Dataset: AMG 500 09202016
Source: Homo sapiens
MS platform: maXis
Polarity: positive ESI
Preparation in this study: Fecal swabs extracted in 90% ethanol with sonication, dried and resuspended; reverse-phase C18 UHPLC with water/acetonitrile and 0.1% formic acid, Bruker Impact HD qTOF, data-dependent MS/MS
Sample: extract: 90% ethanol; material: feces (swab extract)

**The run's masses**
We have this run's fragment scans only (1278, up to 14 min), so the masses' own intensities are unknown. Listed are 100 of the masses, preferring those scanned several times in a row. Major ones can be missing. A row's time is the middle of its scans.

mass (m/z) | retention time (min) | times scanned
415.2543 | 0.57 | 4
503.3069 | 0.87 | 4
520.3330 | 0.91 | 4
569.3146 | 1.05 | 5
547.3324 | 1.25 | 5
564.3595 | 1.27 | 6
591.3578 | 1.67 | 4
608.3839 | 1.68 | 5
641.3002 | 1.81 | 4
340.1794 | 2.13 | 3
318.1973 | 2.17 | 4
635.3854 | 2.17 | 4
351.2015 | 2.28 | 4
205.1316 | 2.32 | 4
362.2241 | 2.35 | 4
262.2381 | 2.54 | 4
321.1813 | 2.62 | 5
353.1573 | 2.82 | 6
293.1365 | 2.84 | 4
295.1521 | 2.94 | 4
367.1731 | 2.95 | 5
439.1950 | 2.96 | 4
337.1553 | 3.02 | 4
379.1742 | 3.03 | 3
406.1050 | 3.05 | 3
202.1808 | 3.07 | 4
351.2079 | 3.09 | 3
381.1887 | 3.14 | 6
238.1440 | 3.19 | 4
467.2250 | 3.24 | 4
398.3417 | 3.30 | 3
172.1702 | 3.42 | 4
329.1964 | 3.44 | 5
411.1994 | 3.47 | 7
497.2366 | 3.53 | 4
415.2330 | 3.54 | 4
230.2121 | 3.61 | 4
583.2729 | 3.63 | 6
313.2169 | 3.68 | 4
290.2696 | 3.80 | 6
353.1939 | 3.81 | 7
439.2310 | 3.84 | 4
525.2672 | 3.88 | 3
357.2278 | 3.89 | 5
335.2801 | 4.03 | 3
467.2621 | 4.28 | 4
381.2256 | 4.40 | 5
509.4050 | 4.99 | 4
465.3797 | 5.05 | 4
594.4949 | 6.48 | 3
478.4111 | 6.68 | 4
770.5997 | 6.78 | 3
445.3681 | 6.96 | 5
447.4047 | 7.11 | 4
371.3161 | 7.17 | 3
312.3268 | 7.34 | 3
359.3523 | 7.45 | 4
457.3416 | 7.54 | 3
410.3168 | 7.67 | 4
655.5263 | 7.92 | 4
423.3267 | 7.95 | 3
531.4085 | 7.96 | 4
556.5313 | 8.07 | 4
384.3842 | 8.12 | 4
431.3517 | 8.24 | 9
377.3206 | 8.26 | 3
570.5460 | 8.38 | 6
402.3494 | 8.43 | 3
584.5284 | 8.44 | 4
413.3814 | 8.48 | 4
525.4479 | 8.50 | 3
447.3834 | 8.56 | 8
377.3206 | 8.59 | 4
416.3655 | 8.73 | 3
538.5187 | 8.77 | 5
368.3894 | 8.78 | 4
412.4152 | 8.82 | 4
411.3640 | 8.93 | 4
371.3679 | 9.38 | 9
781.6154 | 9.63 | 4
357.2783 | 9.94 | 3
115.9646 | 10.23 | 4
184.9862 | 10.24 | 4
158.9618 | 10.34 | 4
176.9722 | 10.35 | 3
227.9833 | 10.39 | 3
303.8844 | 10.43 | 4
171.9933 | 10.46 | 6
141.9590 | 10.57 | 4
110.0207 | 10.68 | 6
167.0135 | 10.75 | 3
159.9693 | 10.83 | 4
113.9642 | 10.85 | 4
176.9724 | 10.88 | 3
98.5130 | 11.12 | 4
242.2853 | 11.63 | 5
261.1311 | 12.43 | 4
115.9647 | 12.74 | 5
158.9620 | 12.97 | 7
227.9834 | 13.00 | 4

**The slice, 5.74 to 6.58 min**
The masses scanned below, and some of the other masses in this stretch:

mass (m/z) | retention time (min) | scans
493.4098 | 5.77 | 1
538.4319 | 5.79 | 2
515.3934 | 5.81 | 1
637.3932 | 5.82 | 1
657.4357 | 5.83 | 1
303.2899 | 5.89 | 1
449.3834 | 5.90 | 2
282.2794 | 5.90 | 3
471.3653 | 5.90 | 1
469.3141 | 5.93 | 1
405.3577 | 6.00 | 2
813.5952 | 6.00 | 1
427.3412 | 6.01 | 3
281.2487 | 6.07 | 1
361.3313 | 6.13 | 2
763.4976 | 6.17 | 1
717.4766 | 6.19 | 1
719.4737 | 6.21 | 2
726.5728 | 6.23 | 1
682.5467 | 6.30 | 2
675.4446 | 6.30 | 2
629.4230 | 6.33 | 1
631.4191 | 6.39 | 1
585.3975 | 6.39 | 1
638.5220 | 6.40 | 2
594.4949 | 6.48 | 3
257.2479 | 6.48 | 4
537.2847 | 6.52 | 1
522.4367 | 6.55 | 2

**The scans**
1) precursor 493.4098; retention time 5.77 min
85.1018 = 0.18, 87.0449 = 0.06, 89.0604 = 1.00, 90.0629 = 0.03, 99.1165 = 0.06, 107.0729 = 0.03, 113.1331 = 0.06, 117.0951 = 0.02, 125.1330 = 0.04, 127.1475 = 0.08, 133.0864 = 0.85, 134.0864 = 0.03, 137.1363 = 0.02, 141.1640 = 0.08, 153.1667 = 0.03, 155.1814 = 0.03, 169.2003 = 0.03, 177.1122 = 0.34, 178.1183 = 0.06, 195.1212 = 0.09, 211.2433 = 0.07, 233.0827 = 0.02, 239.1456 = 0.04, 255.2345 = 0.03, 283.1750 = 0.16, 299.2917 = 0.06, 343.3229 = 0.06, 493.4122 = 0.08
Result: [M+H]+ of C27H56O7; a weak lead is CCCCCCCCCCCCCCCOCCOCCOCCOCCOCCOCCO or something close to it. Likely class: Organooxygen compounds.
Fragment ions:
- 85.1018 C6H13+
- 87.0449 C4H7O2+
- 99.1165 C7H15+
- 113.1331 C8H17+
- 127.1475 C9H19+
- 141.1640 C10H21+
- 211.2433 C15H31+
- 283.1750 C12H27O7+
- 343.3229 C21H43O3+ (loss of C6H14O4)
- 493.4122 C27H57O7+ (precursor)

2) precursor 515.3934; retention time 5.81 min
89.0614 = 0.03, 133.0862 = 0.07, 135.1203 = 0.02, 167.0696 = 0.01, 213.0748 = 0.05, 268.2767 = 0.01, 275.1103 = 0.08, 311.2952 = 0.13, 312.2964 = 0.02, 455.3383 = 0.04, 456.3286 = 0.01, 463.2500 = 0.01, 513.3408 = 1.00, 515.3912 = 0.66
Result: Comes out with scan 1, and the two masses fit one molecule, C27H56O7, as [M+H]+ there and [M+Na]+ here. The ion is then C27H56NaO7+.

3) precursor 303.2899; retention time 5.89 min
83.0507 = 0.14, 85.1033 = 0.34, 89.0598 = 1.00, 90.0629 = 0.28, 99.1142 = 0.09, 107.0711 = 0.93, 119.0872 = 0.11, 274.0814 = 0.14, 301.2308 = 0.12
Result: Low-mass fragments fit 107.0711 C4H11O3+, 89.0598 C4H9O2+.

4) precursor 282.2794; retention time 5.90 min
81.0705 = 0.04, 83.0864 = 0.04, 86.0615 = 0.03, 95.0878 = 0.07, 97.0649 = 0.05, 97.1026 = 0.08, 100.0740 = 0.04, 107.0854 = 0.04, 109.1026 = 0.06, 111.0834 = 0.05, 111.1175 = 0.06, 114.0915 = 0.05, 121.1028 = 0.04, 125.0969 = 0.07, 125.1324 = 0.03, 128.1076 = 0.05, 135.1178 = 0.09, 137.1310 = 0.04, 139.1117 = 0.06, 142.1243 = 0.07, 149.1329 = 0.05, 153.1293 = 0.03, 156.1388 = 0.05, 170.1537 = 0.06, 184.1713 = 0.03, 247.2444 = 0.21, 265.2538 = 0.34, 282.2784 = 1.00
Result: A weak lead: FA 18:1 amide, C18H35NO, [M+H]+.
Fragment ions:
- 81.0705 C6H9+
- 83.0864 C6H11+ (loss of C12H25NO)
- 97.0649 C6H9O+ (loss of C12H27N)
- 107.0854 C8H11+
- 111.1175 C8H15+ (loss of C10H21NO)
- 114.0915 C6H12NO+ (loss of C12H24)
- 125.0969 C8H13O+ (loss of C10H23N)
- 125.1324 C9H17+ (loss of C9H19NO)
- 128.1076 C7H14NO+ (loss of C11H22)
- 135.1178 C10H15+
- 139.1117 C9H15O+ (loss of C9H21N)
- 149.1329 C11H17+
- 156.1388 C9H18NO+ (loss of C9H18)
- 170.1537 C10H20NO+ (loss of C8H16)
- 184.1713 C11H22NO+ (loss of C7H14)
- 265.2538 C18H33O+ (loss of NH3)
- 282.2784 C18H36NO+ (precursor)

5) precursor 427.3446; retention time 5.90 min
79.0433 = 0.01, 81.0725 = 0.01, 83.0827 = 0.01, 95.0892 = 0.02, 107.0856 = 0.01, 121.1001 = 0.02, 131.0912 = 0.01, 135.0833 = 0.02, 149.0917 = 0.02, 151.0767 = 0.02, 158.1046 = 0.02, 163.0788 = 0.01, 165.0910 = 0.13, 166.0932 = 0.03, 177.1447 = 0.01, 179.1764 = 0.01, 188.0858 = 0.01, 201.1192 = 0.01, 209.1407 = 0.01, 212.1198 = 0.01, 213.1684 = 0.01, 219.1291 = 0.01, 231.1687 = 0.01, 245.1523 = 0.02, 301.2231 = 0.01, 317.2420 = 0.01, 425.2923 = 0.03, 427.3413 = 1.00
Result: Low-mass fragments fit 151.0767 C9H11O2+, 149.0917 C5H13N2O3+, 107.0856 C8H11+.

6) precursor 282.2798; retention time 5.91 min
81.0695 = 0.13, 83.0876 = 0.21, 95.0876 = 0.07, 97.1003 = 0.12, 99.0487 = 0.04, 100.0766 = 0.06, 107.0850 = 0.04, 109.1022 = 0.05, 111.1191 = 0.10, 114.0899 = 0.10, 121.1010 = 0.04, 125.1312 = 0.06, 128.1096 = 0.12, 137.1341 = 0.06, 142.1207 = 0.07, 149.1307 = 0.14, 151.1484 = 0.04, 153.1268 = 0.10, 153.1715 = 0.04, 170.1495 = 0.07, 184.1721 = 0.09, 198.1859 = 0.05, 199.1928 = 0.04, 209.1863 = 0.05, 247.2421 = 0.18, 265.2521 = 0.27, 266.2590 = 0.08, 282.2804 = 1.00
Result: The ion is C18H36NO+. This scan alone may not settle the call.

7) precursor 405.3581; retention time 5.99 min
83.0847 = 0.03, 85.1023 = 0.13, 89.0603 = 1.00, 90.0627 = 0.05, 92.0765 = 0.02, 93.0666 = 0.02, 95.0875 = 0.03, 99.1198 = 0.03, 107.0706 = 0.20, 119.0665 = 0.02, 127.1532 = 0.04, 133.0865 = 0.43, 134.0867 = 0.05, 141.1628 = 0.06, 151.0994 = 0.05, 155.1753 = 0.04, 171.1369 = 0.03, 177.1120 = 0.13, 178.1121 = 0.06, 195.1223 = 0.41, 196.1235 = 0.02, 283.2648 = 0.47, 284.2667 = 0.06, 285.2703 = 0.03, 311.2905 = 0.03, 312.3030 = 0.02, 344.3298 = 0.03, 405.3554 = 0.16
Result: [M+H]+ of C23H48O5; a weak lead is 2-[2-[2-(2-pentadecoxyethoxy)ethoxy]ethoxy]ethanol, CCCCCCCCCCCCCCCOCCOCCOCCOCCO or something close to it. Likely class: Organooxygen compounds.
Fragment ions:
- 85.1023 C6H13+
- 107.0706 C4H11O3+
- 195.1223 C8H19O5+
- 405.3554 C23H49O5+ (precursor)

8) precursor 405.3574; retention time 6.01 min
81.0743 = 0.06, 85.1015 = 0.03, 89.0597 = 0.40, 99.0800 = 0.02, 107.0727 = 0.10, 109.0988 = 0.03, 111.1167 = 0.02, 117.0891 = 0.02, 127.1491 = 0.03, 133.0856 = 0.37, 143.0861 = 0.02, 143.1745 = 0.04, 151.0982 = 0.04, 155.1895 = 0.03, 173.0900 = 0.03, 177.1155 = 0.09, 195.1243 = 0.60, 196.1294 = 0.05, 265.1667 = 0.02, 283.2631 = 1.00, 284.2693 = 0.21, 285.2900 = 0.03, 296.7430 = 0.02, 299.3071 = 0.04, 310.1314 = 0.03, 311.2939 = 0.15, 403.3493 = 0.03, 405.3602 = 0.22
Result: The ion is C23H49O5+. Likely class: Organooxygen compounds. This scan alone may not settle the call.
Fragment ions:
- 195.1243 C8H19O5+
- 311.2939 C20H39O2+
- 405.3602 C23H49O5+ (precursor)

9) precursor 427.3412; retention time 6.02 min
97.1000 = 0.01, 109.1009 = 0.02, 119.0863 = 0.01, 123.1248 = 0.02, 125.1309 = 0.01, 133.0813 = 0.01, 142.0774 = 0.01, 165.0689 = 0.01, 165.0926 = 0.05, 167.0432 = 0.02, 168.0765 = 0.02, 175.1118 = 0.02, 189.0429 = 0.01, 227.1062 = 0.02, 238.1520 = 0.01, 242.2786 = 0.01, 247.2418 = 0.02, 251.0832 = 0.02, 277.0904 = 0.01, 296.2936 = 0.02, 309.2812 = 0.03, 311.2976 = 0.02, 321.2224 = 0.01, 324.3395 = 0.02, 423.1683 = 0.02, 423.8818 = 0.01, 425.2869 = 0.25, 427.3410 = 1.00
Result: Elutes with scan 7, and together they fit one molecule, C23H48O5, as [M+H]+ there and [M+Na]+ here. So this ion is probably C23H48NaO5+.

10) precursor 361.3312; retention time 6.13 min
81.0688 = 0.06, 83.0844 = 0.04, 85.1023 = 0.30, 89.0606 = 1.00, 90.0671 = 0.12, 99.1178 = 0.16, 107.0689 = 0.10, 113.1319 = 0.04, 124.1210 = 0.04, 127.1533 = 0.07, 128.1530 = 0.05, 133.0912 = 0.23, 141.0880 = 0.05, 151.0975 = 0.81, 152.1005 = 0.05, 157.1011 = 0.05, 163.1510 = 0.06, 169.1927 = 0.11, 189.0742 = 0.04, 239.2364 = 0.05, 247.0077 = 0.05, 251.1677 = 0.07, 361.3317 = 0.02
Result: Likely 2-[2-(2-pentadecoxyethoxy)ethoxy]ethanol, CCCCCCCCCCCCCCCOCCOCCOCCO or a close isomer (C21H44O4, [M+H]+). Likely class: Organooxygen compounds.
Fragment ions:
- 85.1023 C6H13+
- 99.1178 C7H15+
- 113.1319 C8H17+
- 151.0975 C6H15O4+
- 361.3317 C21H45O4+ (precursor)

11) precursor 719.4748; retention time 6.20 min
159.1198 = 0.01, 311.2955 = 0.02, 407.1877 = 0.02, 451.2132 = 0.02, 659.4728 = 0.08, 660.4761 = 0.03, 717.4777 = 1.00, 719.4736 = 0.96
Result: Ion formula probably C36H70NaO12+. The selected precursor is its M+2 isotope peak.

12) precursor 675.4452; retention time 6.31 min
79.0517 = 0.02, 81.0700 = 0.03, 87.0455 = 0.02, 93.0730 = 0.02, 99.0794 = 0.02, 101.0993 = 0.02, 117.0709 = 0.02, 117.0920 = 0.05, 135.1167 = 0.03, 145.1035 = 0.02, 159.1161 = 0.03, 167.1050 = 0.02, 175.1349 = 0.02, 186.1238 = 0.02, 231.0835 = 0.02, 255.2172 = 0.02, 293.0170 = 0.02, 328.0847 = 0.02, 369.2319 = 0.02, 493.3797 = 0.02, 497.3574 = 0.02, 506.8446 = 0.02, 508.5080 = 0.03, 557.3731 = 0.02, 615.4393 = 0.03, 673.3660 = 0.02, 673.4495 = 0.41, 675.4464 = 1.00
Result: Low-mass fragments fit 135.1167 C10H15+, 117.0920 C6H13O2+, 81.0700 C6H9+.

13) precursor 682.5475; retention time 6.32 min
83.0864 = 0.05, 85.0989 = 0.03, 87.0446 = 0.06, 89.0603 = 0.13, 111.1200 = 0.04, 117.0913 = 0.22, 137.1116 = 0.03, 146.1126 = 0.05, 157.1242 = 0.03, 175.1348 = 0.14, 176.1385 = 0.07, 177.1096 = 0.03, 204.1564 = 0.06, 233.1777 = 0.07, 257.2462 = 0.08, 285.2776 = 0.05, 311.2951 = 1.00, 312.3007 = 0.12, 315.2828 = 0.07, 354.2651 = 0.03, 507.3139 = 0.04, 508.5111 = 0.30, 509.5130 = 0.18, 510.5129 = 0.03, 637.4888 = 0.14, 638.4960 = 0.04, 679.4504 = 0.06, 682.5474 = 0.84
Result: Ion formula probably C36H76NO10+. This scan alone may not settle the call.
Fragment ions:
- 83.0864 C6H11+
- 87.0446 C4H7O2+
- 117.0913 C6H13O2+
- 311.2951 C20H39O2+
- 508.5111 C33H66NO2+
- 637.4888 C34H69O10+ (loss of C2H7N)
- 682.5474 C36H76NO10+ (precursor)

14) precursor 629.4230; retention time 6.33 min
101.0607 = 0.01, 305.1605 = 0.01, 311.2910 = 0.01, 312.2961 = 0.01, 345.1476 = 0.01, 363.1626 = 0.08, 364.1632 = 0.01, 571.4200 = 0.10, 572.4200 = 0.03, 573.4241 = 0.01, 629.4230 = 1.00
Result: C32H62NaO10+; most likely C32H62O10 as [M+Na]+. No structure assigned. Likely class: Carboxylic acids and derivatives.
Structure candidates for C32H62O10 [M+Na]+, most likely first:
- CCCCCCCCCCCCCCCCCC(=O)OCCOCCOCCOCCOCCOCCOCC(=O)O, p=0.51
- other, p=0.49
Fragment ions:
- 101.0607 C5H9O2+
- 305.1605 C14H25O7+
- 363.1626 C14H28NaO9+
- 629.4230 C32H62NaO10+ (precursor)

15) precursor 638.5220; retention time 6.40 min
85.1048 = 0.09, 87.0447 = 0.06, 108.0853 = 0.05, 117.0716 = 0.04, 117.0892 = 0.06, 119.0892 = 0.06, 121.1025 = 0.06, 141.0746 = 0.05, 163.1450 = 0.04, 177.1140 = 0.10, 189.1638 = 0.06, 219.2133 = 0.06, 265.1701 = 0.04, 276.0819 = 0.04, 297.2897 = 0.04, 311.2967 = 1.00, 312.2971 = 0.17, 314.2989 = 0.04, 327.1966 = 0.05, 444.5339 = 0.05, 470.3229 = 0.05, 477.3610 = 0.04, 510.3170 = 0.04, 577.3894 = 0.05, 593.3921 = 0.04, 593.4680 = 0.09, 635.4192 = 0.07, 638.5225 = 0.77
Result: Ion formula probably C34H72NO9+. This scan alone may not settle the call.
Fragment ions:
- 87.0447 C4H7O2+
- 121.1025 C9H13+
- 189.1638 C14H21+
- 311.2967 C20H39O2+
- 593.4680 C32H65O9+ (loss of C2H7N)
- 638.5225 C34H72NO9+ (precursor)

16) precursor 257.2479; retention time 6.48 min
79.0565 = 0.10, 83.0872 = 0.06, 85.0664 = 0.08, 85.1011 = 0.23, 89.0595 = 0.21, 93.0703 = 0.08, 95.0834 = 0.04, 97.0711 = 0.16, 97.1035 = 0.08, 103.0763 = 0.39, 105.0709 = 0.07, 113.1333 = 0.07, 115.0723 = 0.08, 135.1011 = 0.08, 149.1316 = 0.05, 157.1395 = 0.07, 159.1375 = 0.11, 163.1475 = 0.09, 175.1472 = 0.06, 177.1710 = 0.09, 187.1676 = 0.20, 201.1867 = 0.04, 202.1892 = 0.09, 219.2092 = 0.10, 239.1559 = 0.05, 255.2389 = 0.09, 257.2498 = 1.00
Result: C16H33O2+; most likely C16H32O2 as [M+H]+. No structure assigned.

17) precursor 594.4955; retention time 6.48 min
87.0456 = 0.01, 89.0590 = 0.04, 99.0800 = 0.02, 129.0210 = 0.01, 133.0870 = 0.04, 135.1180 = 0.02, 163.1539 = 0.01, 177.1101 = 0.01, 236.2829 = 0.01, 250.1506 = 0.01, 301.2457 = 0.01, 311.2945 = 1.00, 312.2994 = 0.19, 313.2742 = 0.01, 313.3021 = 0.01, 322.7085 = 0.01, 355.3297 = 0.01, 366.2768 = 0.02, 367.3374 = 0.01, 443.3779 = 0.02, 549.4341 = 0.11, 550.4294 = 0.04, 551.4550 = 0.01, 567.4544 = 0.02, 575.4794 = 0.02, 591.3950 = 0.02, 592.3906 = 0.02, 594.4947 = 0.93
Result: [M+NH4]+ of C32H64O8; a weak lead is CCCCCCCCCCCCCCCCCC(=O)OCCOCCOCCOCCOCCOCCOCC or something close to it. Likely class: Fatty Acyls.
Fragment ions:
- 311.2945 C20H39O2+
- 549.4341 C30H61O8+ (loss of C2H7N)
- 594.4947 C32H68NO8+ (precursor)

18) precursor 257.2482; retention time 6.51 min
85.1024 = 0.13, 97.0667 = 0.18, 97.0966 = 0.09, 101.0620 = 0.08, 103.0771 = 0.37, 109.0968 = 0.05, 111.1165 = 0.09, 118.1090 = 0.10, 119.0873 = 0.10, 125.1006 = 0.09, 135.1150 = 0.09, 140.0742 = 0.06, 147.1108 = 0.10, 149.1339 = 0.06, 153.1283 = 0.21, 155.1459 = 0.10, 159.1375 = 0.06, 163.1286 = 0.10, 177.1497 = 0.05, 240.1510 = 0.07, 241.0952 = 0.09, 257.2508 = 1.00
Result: Low-mass fragments fit 111.1165 C8H15+, 85.1024 C6H13+.

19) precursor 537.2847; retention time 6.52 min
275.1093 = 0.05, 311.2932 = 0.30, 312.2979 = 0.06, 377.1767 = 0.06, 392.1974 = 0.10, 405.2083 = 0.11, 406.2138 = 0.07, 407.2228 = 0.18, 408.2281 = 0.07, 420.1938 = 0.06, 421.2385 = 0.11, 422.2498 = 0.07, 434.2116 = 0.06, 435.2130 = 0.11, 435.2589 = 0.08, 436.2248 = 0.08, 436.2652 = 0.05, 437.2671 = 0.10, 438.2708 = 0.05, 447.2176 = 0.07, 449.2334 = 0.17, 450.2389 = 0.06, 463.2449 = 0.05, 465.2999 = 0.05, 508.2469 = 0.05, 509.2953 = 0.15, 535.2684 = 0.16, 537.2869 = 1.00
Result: Ion formula probably C33H37N4O3+. This scan alone may not settle the call.
Fragment ions:
- 377.1767 C25H21N4+ (loss of C8H16O3)
- 392.1974 C23H26N3O3+ (loss of C10H11N)
- 405.2083 C27H25N4+ (loss of C6H12O3)
- 406.2138 C24H28N3O3+ (loss of C9H9N)
- 407.2228 C27H27N4+ (loss of C6H10O3)
- 420.1938 C27H24N4O+•
- 421.2385 C28H29N4+ (loss of C5H8O3)
- 422.2498 C30H32NO+ (loss of C3H5N3O2)
- 434.2116 C30H28NO2+ (loss of C3H9N3O)
- 435.2589 C31H33NO+•
- 436.2248 C28H28N4O+•
- 436.2652 C31H34NO+ (loss of C2H3N3O2)
- 447.2176 C29H27N4O+ (loss of C4H10O2)
- 449.2334 C29H29N4O+ (loss of C4H8O2)
- 465.2999 C31H37N4+ (loss of C2O3)
- 508.2469 C31H32N4O3+•
- 509.2953 C32H37N4O2+ (loss of CO)
- 537.2869 C33H37N4O3+ (precursor)

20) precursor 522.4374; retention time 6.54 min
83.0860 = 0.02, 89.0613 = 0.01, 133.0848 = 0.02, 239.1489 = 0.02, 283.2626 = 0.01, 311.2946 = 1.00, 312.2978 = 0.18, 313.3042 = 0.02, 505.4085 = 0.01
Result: The ion is C28H60NO7+. Some main peaks are unassigned, so the spectrum may be mixed.

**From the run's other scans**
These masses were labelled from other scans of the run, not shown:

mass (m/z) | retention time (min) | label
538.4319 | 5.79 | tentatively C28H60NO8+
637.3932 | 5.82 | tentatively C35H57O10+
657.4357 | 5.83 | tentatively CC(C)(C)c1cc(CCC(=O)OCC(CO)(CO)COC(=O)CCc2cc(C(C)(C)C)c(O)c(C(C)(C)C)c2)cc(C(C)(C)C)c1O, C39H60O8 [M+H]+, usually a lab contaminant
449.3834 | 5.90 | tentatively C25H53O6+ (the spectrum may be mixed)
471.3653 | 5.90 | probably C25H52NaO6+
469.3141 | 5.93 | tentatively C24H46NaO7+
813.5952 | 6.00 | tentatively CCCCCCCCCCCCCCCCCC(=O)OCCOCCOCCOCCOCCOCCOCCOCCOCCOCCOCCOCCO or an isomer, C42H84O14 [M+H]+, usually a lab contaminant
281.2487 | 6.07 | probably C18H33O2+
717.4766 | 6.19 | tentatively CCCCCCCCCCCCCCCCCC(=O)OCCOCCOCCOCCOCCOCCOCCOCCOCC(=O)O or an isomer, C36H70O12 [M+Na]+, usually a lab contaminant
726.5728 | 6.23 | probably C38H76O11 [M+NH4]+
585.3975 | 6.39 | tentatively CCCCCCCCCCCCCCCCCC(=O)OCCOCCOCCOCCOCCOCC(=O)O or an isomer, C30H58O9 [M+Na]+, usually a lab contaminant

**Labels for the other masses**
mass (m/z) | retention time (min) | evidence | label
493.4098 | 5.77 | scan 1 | tentatively CCCCCCCCCCCCCCCOCCOCCOCCOCCOCCOCCO or an isomer, C27H56O7 [M+H]+, usually a lab contaminant
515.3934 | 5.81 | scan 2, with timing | probably [M+Na]+ of the molecule that gives 493.4098 (tentatively CCCCCCCCCCCCCCCOCCOCCOCCOCCOCCOCCO or an isomer), usually a lab contaminant
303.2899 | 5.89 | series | likely a PEG-type polymer or detergent, in a series with steps of C2H4O
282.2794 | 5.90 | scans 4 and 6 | tentatively FA 18:1 amide, C18H35NO [M+H]+, usually a lab contaminant
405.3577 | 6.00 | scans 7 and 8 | tentatively 2-[2-[2-(2-pentadecoxyethoxy)ethoxy]ethoxy]ethanol or an isomer, C23H48O5 [M+H]+, usually a lab contaminant
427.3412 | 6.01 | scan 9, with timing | probably [M+Na]+ of the molecule that gives 405.3577 (C23H48O5), usually a lab contaminant
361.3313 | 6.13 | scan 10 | likely 2-[2-(2-pentadecoxyethoxy)ethoxy]ethanol or an isomer, C21H44O4 [M+H]+, usually a lab contaminant
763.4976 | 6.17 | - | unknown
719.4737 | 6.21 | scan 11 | perhaps an isotope peak of C36H70NaO12+
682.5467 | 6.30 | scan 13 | tentatively C36H76NO10+
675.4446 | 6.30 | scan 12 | unknown
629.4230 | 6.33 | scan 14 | probably C32H62O10 [M+Na]+
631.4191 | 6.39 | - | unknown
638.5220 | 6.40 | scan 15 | tentatively C34H72NO9+
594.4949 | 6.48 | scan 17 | tentatively CCCCCCCCCCCCCCCCCC(=O)OCCOCCOCCOCCOCCOCCOCC or an isomer, C32H64O8 [M+NH4]+, usually a lab contaminant
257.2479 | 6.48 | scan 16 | probably C16H32O2 [M+H]+
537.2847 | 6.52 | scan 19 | tentatively C33H37N4O3+
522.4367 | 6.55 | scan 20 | probably C28H60NO7+ (the spectrum may be mixed)

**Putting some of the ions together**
- At 5.77 min, 2 masses probably come from one molecule, tentatively CCCCCCCCCCCCCCCOCCOCCOCCOCCOCCOCCO or an isomer (C27H56O7), usually a lab contaminant: 493.4098 [M+H]+ and 515.3934 [M+Na]+.
- At 6.00 min, 2 masses probably come from one molecule, tentatively 2-[2-[2-(2-pentadecoxyethoxy)ethoxy]ethoxy]ethanol or an isomer (C23H48O5), usually a lab contaminant: 405.3577 [M+H]+ and 427.3412 [M+Na]+.